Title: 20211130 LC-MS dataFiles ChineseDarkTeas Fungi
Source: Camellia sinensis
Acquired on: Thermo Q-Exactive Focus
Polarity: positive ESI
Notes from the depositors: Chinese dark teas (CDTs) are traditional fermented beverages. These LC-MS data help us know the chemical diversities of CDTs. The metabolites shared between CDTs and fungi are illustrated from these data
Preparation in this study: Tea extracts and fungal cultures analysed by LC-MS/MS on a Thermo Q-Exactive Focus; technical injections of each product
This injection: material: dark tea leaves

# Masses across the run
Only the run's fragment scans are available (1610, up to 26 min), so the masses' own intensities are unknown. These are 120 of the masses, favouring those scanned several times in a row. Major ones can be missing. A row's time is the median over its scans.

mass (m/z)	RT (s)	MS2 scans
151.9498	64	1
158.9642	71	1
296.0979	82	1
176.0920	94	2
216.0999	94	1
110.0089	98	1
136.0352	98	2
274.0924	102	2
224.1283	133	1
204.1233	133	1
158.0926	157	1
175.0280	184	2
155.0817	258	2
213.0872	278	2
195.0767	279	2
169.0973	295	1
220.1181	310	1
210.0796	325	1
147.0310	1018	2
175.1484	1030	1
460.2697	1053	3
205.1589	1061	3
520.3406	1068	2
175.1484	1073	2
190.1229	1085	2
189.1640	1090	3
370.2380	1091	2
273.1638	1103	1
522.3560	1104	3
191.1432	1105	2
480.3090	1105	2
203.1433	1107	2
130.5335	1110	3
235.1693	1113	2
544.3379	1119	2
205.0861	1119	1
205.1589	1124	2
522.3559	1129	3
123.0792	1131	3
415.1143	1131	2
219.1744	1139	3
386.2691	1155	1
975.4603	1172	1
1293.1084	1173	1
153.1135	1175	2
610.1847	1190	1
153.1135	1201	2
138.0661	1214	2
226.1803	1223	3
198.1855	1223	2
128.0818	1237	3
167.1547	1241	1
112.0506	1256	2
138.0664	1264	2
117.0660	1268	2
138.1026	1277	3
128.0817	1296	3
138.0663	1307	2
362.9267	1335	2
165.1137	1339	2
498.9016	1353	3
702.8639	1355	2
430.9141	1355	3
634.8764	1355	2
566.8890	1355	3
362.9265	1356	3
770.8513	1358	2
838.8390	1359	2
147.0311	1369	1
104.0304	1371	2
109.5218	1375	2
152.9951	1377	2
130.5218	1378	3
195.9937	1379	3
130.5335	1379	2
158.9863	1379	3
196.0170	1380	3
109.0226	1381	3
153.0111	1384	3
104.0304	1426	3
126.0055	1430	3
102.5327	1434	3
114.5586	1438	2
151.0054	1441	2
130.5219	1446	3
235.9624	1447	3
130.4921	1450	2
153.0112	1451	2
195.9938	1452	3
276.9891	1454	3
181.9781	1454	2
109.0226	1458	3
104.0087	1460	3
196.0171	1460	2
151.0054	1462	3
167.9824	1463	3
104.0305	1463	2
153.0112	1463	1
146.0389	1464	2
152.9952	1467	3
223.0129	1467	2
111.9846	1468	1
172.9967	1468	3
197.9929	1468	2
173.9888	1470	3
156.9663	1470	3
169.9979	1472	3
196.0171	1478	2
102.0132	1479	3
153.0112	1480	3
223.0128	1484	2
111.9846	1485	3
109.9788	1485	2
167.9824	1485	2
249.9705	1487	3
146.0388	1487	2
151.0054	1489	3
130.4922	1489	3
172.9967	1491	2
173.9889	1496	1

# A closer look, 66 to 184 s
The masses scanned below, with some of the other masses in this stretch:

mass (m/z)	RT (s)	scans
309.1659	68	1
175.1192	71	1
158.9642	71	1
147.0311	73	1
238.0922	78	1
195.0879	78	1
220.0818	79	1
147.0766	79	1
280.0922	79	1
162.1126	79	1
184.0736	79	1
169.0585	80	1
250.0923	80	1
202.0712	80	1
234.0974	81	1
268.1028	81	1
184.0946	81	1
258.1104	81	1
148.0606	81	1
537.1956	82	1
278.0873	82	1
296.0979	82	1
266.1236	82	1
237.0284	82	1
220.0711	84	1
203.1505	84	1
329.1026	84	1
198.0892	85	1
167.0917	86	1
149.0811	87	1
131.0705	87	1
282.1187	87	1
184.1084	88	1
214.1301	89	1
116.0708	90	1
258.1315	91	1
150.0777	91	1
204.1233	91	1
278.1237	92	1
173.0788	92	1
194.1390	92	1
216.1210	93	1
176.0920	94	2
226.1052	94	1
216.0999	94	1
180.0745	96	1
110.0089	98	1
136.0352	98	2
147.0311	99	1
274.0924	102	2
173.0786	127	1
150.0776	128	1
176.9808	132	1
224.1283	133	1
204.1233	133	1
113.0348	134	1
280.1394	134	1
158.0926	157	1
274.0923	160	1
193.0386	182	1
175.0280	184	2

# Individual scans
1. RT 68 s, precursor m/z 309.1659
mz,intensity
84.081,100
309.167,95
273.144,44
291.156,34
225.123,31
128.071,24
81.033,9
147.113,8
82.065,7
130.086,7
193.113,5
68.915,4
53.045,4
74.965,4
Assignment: Level 3: C12H24N2O7 | [M+H]+ | fructosyl-lysine or isomer | NC(CCCCNCC(=O)C(O)C(O)C(O)CO)C(=O)O. (Carboxylic acids and derivatives).
Annotated peaks: 81.033 C5H5O+ | 82.065 C5H8N+ | 84.081 C5H10N+ | 128.071 C6H10NO2+ | 130.086 C6H12NO2+ | 147.113 C6H15N2O2+ | 225.123 C11H17N2O3+ | 273.144 C12H21N2O5+ | 291.156 C12H23N2O6+ | 309.167 C12H25N2O7+ precursor

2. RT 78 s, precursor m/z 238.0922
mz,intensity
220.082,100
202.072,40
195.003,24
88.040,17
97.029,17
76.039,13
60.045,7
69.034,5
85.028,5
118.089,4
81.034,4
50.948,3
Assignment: Likely formula C8H15NO7 ([M+H]+, ion C8H16NO7+). Likely class: Carboxylic acids and derivatives.
Candidates for C8H15NO7 [M+H]+, with the chance of each: 6% N-(1-deoxy-fructopyranos-1-yl)glycine betaine, O=C(O)CNCC1(O)OCC(O)C(O)C1O | 5% Fructosyl-glycine, O=C(O)CNCC(=O)C(O)C(O)C(O)CO | 4% NCC(=O)OCC(O)C(O)C(O)C(O)C=O | 85% other
Annotated peaks: 60.045 C2H6NO+ | 69.034 C4H5O+ | 76.039 C2H6NO2+ | 85.028 C4H5O2+ | 88.040 C3H6NO2+ | 97.029 C5H5O2+ | 202.072 C8H12NO5+ | 220.082 C8H14NO6+

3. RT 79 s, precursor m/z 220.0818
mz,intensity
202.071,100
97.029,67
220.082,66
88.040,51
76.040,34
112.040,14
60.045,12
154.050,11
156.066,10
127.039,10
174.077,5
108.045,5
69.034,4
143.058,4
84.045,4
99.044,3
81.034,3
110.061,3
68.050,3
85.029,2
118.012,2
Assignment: Elutes with scan 2, and together they fit one molecule, C8H15NO7, as [M+H]+ there and [M+H-H2O]+ here. So this ion is probably C8H14NO6+.
Annotated peaks: 60.045 C2H6NO+ | 69.034 C4H5O+ | 76.040 C2H6NO2+ | 88.040 C3H6NO2+ | 97.029 C5H5O2+ | 108.045 C6H6NO+ | 112.040 C5H6NO2+ | 127.039 C6H7O3+ | 154.050 C7H8NO3+ | 156.066 C7H10NO3+ | 174.077 C7H12NO4+ | 202.071 C8H12NO5+ | 220.082 C8H14NO6+ precursor

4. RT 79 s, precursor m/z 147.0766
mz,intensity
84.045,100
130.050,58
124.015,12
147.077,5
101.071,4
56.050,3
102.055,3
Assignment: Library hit: Glutamine; C5H10N2O3; [M+H]+; C(=N)(O)CCC(N)C(=O)O. Compound class: Organic acids and derivatives > Carboxylic acids and derivatives.
Annotated peaks: 56.050 C3H6N+ | 84.045 C4H6NO+ | 101.071 C4H9N2O+ | 102.055 C4H8NO2+ | 130.050 C5H8NO3+ | 147.077 C5H11N2O3+ precursor

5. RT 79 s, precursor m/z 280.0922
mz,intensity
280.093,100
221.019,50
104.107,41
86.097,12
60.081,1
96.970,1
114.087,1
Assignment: C8H20NO6P, seen as [M+Na]+; assigned to Glycero-3-phosphocholine, C[N+](C)(C)CCOP(=O)([O-])OCC(O)CO. Likely class: Glycerophospholipids.
Candidates for C8H20NO6P [M+Na]+, with the chance of each: 98% Glycero-3-phosphocholine, C[N+](C)(C)CCOP(=O)([O-])OCC(O)CO | 2% other
Annotated peaks: 86.097 C5H12N+ | 104.107 C5H14NO+ choline | 221.019 C5H11NaO6P+ (piece *CCOP(=O)([O-])OCC(O)CO) | 280.093 C8H20NNaO6P+ precursor

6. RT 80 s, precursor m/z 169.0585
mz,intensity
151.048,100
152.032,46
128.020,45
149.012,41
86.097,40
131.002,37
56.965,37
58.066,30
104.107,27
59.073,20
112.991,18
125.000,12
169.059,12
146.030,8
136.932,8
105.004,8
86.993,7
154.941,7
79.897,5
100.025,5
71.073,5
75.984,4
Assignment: Elutes with scan 4, and together they fit one molecule, C5H10N2O3, as [M+H]+ there and [M+Na]+ here. [M+Na]+ of C5H10N2O3; a weak lead is Glutamine, NC(=O)CCC(N)C(=O)O or something close to it. Likely class: Carboxylic acids and derivatives.
Candidates for C5H10N2O3 [M+Na]+, with the chance of each: 33% Glutamine, NC(=O)CCC(N)C(=O)O | 67% other
Annotated peaks: 58.066 C3H8N+ | 151.048 C5H8N2NaO2+ | 152.032 C5H7NNaO3+ | 169.059 C5H10N2NaO3+ precursor

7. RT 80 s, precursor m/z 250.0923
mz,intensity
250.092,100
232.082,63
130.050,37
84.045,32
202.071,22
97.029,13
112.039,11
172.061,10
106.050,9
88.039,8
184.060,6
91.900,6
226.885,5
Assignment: Best ion formula, uncertain: C9H16NO7+.
Annotated peaks: 84.045 C4H6NO+ | 88.039 C3H6NO2+ | 97.029 C5H5O2+ | 106.050 C3H8NO3+ | 112.039 C5H6NO2+ | 130.050 C5H8NO3+ | 172.061 C7H10NO4+ | 202.071 C8H12NO5+ | 232.082 C9H14NO6+ | 250.092 C9H16NO7+ precursor

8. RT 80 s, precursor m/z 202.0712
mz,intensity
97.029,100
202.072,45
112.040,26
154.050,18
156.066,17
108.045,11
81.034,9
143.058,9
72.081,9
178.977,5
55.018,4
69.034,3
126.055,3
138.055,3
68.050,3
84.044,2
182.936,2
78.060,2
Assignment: The ion is C8H12NO5+.
Annotated peaks: 72.081 C4H10N+ | 81.034 C5H5O+ | 97.029 C5H5O2+ | 108.045 C6H6NO+ | 112.040 C5H6NO2+ | 154.050 C7H8NO3+ | 156.066 C7H10NO3+ | 202.072 C8H12NO5+ precursor

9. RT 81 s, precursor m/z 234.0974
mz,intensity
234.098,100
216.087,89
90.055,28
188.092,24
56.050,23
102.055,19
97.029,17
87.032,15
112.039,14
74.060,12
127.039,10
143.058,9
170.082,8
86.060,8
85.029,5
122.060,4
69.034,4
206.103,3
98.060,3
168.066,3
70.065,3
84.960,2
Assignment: The ion is C9H16NO6+. Likely class: Carboxylic acids and derivatives.
Annotated peaks: 56.050 C3H6N+ | 69.034 C4H5O+ | 74.060 C3H8NO+ | 85.029 C4H5O2+ | 86.060 C4H8NO+ | 90.055 C3H8NO2+ | 97.029 C5H5O2+ | 102.055 C4H8NO2+ | 112.039 C5H6NO2+ | 122.060 C7H8NO+ | 127.039 C6H7O3+ | 170.082 C8H12NO3+ | 188.092 C8H14NO4+ | 216.087 C9H14NO5+ | 234.098 C9H16NO6+ precursor

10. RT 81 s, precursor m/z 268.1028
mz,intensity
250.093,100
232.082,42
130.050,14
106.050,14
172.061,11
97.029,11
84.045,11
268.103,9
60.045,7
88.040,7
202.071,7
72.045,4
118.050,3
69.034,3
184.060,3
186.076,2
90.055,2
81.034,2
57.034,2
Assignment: Likely formula C9H17NO8 ([M+H]+, ion C9H18NO8+).
Candidates for C9H17NO8 [M+H]+, with the chance of each: 11% N-(1-Deoxy-1-fructosyl)serine, O=C(O)C(CO)NCC1(O)OC(CO)C(O)C1O | 89% other
Annotated peaks: 60.045 C2H6NO+ | 72.045 C3H6NO+ | 84.045 C4H6NO+ | 88.040 C3H6NO2+ | 97.029 C5H5O2+ | 106.050 C3H8NO3+ | 130.050 C5H8NO3+ | 172.061 C7H10NO4+ | 202.071 C8H12NO5+ | 232.082 C9H14NO6+ | 250.093 C9H16NO7+ | 268.103 C9H18NO8+ precursor

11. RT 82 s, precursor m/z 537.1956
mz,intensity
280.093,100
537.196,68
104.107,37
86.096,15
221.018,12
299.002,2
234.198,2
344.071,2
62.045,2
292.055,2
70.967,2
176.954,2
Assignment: Comes out with scan 5, and the two masses fit one molecule, C8H20NO6P, as [M+Na]+ there and [2M+Na]+ here. That would make the ion C16H40N2NaO12P2+.
Annotated peaks: 86.096 C5H12N+ | 104.107 C5H14NO+ | 280.093 C8H20NNaO6P+ | 537.196 C16H40N2NaO12P2+ precursor

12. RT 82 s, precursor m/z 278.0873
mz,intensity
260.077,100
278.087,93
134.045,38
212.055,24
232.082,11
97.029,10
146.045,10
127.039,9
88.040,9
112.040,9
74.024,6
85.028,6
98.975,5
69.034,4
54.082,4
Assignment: The ion is C10H16NO8+. Likely class: Carboxylic acids and derivatives.
Annotated peaks: 69.034 C4H5O+ | 74.024 C2H4NO2+ | 85.028 C4H5O2+ | 88.040 C3H6NO2+ | 97.029 C5H5O2+ | 112.040 C5H6NO2+ | 127.039 C6H7O3+ | 134.045 C4H8NO4+ | 146.045 C5H8NO4+ | 212.055 C9H10NO5+ | 232.082 C9H14NO6+ | 260.077 C10H14NO7+ | 278.087 C10H16NO8+ precursor

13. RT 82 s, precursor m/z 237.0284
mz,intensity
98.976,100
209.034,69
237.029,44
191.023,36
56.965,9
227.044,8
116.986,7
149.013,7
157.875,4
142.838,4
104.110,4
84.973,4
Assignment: Likely calcium adduct ion: CaC6H13O7+.

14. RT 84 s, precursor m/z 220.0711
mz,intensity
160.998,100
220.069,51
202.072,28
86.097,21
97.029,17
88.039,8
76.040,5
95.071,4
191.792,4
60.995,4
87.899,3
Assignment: Neutral losses: C3H9N to 160.998. Small ions: 97.029 C5H5O2+, 88.039 C3H6NO2+. Candidate ion formulas, none certain: C6H16NNaO4P+, score 0.15. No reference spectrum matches.

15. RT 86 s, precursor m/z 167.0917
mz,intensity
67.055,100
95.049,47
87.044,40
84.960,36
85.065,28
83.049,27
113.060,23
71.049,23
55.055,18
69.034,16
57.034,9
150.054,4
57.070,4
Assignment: Likely formula C6H14O5 ([M+H]+, ion C6H15O5+). Likely class: Organooxygen compounds.
Candidates for C6H14O5 [M+H]+, with the chance of each: 10% Fucitol, CC(O)C(O)C(O)C(O)CO | 9% hexane-1,2,3,4,6-pentol, OCCC(O)C(O)C(O)CO | 6% 3-deoxyhexitol, OCC(O)CC(O)C(O)CO | 75% other
Annotated peaks: 55.055 C4H7+ | 57.034 C3H5O+ | 67.055 C5H7+ | 69.034 C4H5O+ | 71.049 C4H7O+ | 83.049 C5H7O+ | 85.065 C5H9O+ | 87.044 C4H7O2+ | 95.049 C6H7O+ | 113.060 C6H9O2+

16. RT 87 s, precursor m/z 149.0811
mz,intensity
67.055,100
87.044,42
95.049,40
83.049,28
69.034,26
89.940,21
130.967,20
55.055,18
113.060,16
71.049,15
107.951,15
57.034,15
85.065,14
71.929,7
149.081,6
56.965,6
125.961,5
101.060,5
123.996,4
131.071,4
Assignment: The ion is C6H13O4+.
Annotated peaks: 55.055 C4H7+ | 57.034 C3H5O+ | 67.055 C5H7+ | 69.034 C4H5O+ | 71.049 C4H7O+ | 83.049 C5H7O+ | 85.065 C5H9O+ | 87.044 C4H7O2+ | 95.049 C6H7O+ | 101.060 C5H9O2+ | 113.060 C6H9O2+ | 149.081 C6H13O4+ precursor

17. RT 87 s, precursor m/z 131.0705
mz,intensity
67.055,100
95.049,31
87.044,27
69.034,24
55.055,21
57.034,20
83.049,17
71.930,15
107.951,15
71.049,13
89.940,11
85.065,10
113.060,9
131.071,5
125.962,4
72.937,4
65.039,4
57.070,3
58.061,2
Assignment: The ion is C6H11O3+.
Candidates for C6H12O4 [M+H-H2O]+, with the chance of each: 15% 3,4,6-trihydroxyhexanal, O=CCC(O)C(O)CCO | 6% 2,4,6-trihydroxyhexanal, O=CC(O)CC(O)CCO | 79% other
Annotated peaks: 55.055 C4H7+ | 57.034 C3H5O+ | 67.055 C5H7+ | 69.034 C4H5O+ | 71.049 C4H7O+ | 83.049 C5H7O+ | 85.065 C5H9O+ | 87.044 C4H7O2+ | 95.049 C6H7O+ | 113.060 C6H9O2+ | 131.071 C6H11O3+ precursor

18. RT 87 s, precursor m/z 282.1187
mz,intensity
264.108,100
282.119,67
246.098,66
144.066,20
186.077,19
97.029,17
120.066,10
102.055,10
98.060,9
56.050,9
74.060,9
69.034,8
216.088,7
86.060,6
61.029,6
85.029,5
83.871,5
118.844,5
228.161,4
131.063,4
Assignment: Likely formula C10H19NO8 ([M+H]+, ion C10H20NO8+).
Candidates for C10H19NO8 [M+H]+, with the chance of each: 13% CC(O)C(NCC1(O)OCC(O)C(O)C1O)C(=O)O | 9% CC(O)C(NC(C=O)C(O)C(O)C(O)CO)C(=O)O (in silico) | 7% CC(O)C(N)C(=O)OC(C=O)C(O)C(O)C(O)CO | 5% CC(OCC1OC(O)C(O)C(O)C1O)C(N)C(=O)O | 66% other
Annotated peaks: 56.050 C3H6N+ | 61.029 C2H5O2+ | 69.034 C4H5O+ | 74.060 C3H8NO+ | 85.029 C4H5O2+ | 86.060 C4H8NO+ | 97.029 C5H5O2+ | 98.060 C5H8NO+ | 102.055 C4H8NO2+ | 120.066 C4H10NO3+ | 144.066 C6H10NO3+ | 186.077 C8H12NO4+ | 216.088 C9H14NO5+ | 246.098 C10H16NO6+ | 264.108 C10H18NO7+ | 282.119 C10H20NO8+ precursor

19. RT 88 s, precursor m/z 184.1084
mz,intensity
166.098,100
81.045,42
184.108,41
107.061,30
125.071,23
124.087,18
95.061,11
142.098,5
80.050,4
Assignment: Likely formula C8H13N3O2 ([M+H]+, ion C8H14N3O2+).
Candidates for C8H13N3O2 [M+H]+, with the chance of each: 21% N-[(2S)-1-hydroxy-3-(1H-imidazol-5-yl)propan-2-yl]acetamide, CC(=O)NC(CO)Cc1c[nH]cn1 (in silico) | 79% other
Annotated peaks: 81.045 C4H5N2+ | 95.061 C5H7N2+ | 107.061 C6H7N2+ | 124.087 C6H10N3+ | 125.071 C6H9N2O+ | 142.098 C6H12N3O+ | 166.098 C8H12N3O+ | 184.108 C8H14N3O2+ precursor

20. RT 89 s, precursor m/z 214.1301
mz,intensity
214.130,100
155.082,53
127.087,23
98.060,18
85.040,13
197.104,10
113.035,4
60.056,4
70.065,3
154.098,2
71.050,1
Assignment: Likely formula C8H15N5O2 ([M+H]+, ion C8H16N5O2+). Likely class: Carboxylic acids and derivatives.
Candidates for C8H15N5O2 [M+H]+, with the chance of each: 46% 2-[3-[(2S)-3,6-dioxopiperazin-2-yl]propyl]guanidine, NC(N)=NCCCC1NC(=O)CNC1=O | 54% other
Annotated peaks: 70.065 C4H8N+ | 85.040 C3H5N2O+ | 98.060 C5H8NO+ | 113.035 C4H5N2O2+ | 127.087 C6H11N2O+ | 155.082 C7H11N2O2+ | 197.104 C8H13N4O2+ | 214.130 C8H16N5O2+ precursor

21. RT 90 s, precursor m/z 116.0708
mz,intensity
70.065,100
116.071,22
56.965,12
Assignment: C5H9NO2, seen as [M+H]+; assigned to Proline, O=C(O)C1CCCN1. Likely class: Carboxylic acids and derivatives.
Candidates for C5H9NO2 [M+H]+, with the chance of each: 92% Proline, O=C(O)C1CCCN1 | 8% other
Annotated peaks: 70.065 C4H8N+ pyrrolinium (proline/pyrrolidine immonium) | 116.071 C5H10NO2+ precursor

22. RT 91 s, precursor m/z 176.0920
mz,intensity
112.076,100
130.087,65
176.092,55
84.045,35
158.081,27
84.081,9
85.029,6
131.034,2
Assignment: Level 2: C7H13NO4 | [M+H]+ | CCNC(CCC(=O)O)C(=O)O.
Annotated peaks: 84.045 C4H6NO+ | 84.081 C5H10N+ | 85.029 C4H5O2+ | 112.076 C6H10NO+ | 130.087 C6H12NO2+ | 131.034 C5H7O4+ | 158.081 C7H12NO3+ | 176.092 C7H14NO4+ precursor

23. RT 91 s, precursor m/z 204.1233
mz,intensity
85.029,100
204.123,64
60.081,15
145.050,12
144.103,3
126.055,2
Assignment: The ion is C9H18NO4+. Likely class: Carboxylic acids and derivatives.
Annotated peaks: 60.081 C3H10N+ | 85.029 C4H5O2+ | 145.050 C6H9O4+ | 204.123 C9H18NO4+ precursor

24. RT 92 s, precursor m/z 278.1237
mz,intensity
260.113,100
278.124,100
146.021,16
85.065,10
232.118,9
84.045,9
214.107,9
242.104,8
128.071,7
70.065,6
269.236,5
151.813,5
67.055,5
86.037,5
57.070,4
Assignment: Likely formula C11H19NO7 ([M+H]+, ion C11H20NO7+). Likely class: Carboxylic acids and derivatives.
Candidates for C11H19NO7 [M+H]+, with the chance of each: 26% N-(1-Deoxy-1-fructosyl)proline, O=C(O)C1CCCN1CC1(O)OC(CO)C(O)C1O | 16% O=C(O)C1CCCN1CC1(O)OCC(O)C(O)C1O | 4% O=C(OCC1OC(O)C(O)C(O)C1O)C1CCCN1 | 4% O=CC(O)C(O)C(O)C(O)CN1CCCC1C(=O)O (in silico) | 50% other
Annotated peaks: 67.055 C5H7+ | 70.065 C4H8N+ | 84.045 C4H6NO+ | 85.065 C5H9O+ | 128.071 C6H10NO2+ | 214.107 C10H16NO4+ | 232.118 C10H18NO5+ | 242.104 C11H16NO5+ | 260.113 C11H18NO6+ | 278.124 C11H20NO7+ precursor

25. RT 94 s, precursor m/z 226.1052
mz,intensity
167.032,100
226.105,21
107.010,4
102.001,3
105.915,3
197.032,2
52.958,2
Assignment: Best ion formula, uncertain: C9H17NNaO4+.
Annotated peaks: 167.032 C6H8NaO4+ | 226.105 C9H17NNaO4+ precursor

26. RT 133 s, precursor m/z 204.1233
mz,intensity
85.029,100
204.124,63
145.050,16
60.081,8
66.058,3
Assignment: The ion is C9H18NO4+. Likely class: Carboxylic acids and derivatives.
Annotated peaks: 60.081 C3H10N+ | 85.029 C4H5O2+ | 145.050 C6H9O4+ | 204.124 C9H18NO4+ precursor

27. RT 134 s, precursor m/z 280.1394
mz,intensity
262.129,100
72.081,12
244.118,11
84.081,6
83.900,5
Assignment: The ion is C11H22NO7+.
Candidates for C11H21NO7 [M+H]+, with the chance of each: 13% N-(1-deoxy-fructopyranos-1-yl)-valine betaine, CC(C)C(NCC1(O)OCC(O)C(O)C1O)C(=O)O | 9% N-(1-Deoxy-1-fructosyl)valine, CC(C)C(NCC1(O)OC(CO)C(O)C1O)C(=O)O | 7% CC(C)C(NCC(=O)C(O)C(O)C(O)CO)C(=O)O | 5% CC(=O)NC1C(O)CC(C)(O)OC1C(O)C(O)CO | 66% other
Annotated peaks: 72.081 C4H10N+ | 84.081 C5H10N+ | 244.118 C11H18NO5+ | 262.129 C11H20NO6+

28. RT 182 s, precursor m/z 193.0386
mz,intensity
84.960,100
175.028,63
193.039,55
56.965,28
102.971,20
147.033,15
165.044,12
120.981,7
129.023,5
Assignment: Likely calcium adduct ion: CaC5H13O5+.

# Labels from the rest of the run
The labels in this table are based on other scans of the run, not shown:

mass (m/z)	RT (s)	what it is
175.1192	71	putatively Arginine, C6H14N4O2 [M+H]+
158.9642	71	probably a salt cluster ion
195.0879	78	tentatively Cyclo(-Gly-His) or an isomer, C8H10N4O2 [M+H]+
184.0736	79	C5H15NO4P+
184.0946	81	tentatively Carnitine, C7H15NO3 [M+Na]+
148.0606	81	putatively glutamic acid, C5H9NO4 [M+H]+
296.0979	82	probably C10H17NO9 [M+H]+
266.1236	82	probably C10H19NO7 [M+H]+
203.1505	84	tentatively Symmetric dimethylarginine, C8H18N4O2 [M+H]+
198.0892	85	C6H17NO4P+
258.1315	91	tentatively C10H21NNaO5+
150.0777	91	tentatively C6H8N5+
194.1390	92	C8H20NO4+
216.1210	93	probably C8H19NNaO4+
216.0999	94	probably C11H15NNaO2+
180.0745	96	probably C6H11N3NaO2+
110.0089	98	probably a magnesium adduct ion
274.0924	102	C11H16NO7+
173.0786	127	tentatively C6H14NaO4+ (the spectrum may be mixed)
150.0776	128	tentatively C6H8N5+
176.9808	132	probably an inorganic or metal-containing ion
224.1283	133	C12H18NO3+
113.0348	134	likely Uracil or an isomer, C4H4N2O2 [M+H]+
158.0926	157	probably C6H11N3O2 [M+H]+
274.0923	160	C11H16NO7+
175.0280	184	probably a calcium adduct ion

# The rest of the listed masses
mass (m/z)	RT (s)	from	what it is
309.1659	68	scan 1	tentatively fructosyl-lysine or an isomer, C12H24N2O7 [M+H]+
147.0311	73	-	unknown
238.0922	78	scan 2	probably C8H15NO7 [M+H]+
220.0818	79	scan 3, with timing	probably [M+H-H2O]+ of the molecule that gives 238.0922 (C8H15NO7)
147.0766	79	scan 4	putatively Glutamine, C5H10N2O3 [M+H]+
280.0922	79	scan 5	Glycero-3-phosphocholine, C8H20NO6P [M+Na]+
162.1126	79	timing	probably [M+H]+ of the molecule that gives 184.0946 (tentatively Carnitine)
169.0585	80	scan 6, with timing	probably [M+Na]+ of the molecule that gives 147.0766 (putatively Glutamine)
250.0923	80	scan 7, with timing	probably [M+H-H2O]+ of the molecule that gives 268.1028 (C9H17NO8)
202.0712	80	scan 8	C8H12NO5+
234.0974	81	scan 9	C9H16NO6+
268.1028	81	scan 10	probably C9H17NO8 [M+H]+
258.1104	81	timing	probably [M+H]+ of the molecule that gives 280.0922 (Glycero-3-phosphocholine)
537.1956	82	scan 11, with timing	probably [2M+Na]+ of the molecule that gives 280.0922 (Glycero-3-phosphocholine)
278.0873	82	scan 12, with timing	probably [M+H-H2O]+ of the molecule that gives 296.0979 (C10H17NO9)
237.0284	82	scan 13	probably a calcium adduct ion
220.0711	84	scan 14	unknown
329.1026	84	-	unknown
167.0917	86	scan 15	probably C6H14O5 [M+H]+
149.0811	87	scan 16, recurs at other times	C6H13O4+ (perhaps background, or a peak's tail)
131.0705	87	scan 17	C6H11O3+
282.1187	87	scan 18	probably C10H19NO8 [M+H]+
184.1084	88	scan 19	probably C8H13N3O2 [M+H]+
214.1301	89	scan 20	probably C8H15N5O2 [M+H]+
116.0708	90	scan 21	Proline, C5H9NO2 [M+H]+
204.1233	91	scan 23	C9H18NO4+
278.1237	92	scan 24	probably C11H19NO7 [M+H]+
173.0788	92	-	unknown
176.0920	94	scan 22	putatively CCNC(CCC(=O)O)C(=O)O, C7H13NO4 [M+H]+
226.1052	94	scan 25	tentatively C9H17NNaO4+
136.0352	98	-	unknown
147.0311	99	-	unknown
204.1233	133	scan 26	C9H18NO4+
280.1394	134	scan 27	C11H22NO7+
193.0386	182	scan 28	probably a calcium adduct ion

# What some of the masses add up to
- At 78 s, 2 masses probably come from one molecule, C8H15NO7: 238.0922 [M+H]+ and 220.0818 [M+H-H2O]+.
- At 79 s, 2 masses probably come from one molecule, putatively Glutamine (C5H10N2O3): 147.0766 [M+H]+ and 169.0585 [M+Na]+.
- At 79 s, 3 masses probably come from one molecule, Glycero-3-phosphocholine (C8H20NO6P): 280.0922 [M+Na]+, 258.1104 [M+H]+ and 537.1956 [2M+Na]+.
- At 81 s, 2 masses probably come from one molecule, C9H17NO8: 268.1028 [M+H]+ and 250.0923 [M+H-H2O]+.
- At 81 s, 2 masses probably come from one molecule, tentatively Carnitine (C7H15NO3): 184.0946 [M+Na]+ and 162.1126 [M+H]+.
- At 82 s, 2 masses probably come from one molecule, C10H17NO9: 296.0979 [M+H]+ and 278.0873 [M+H-H2O]+.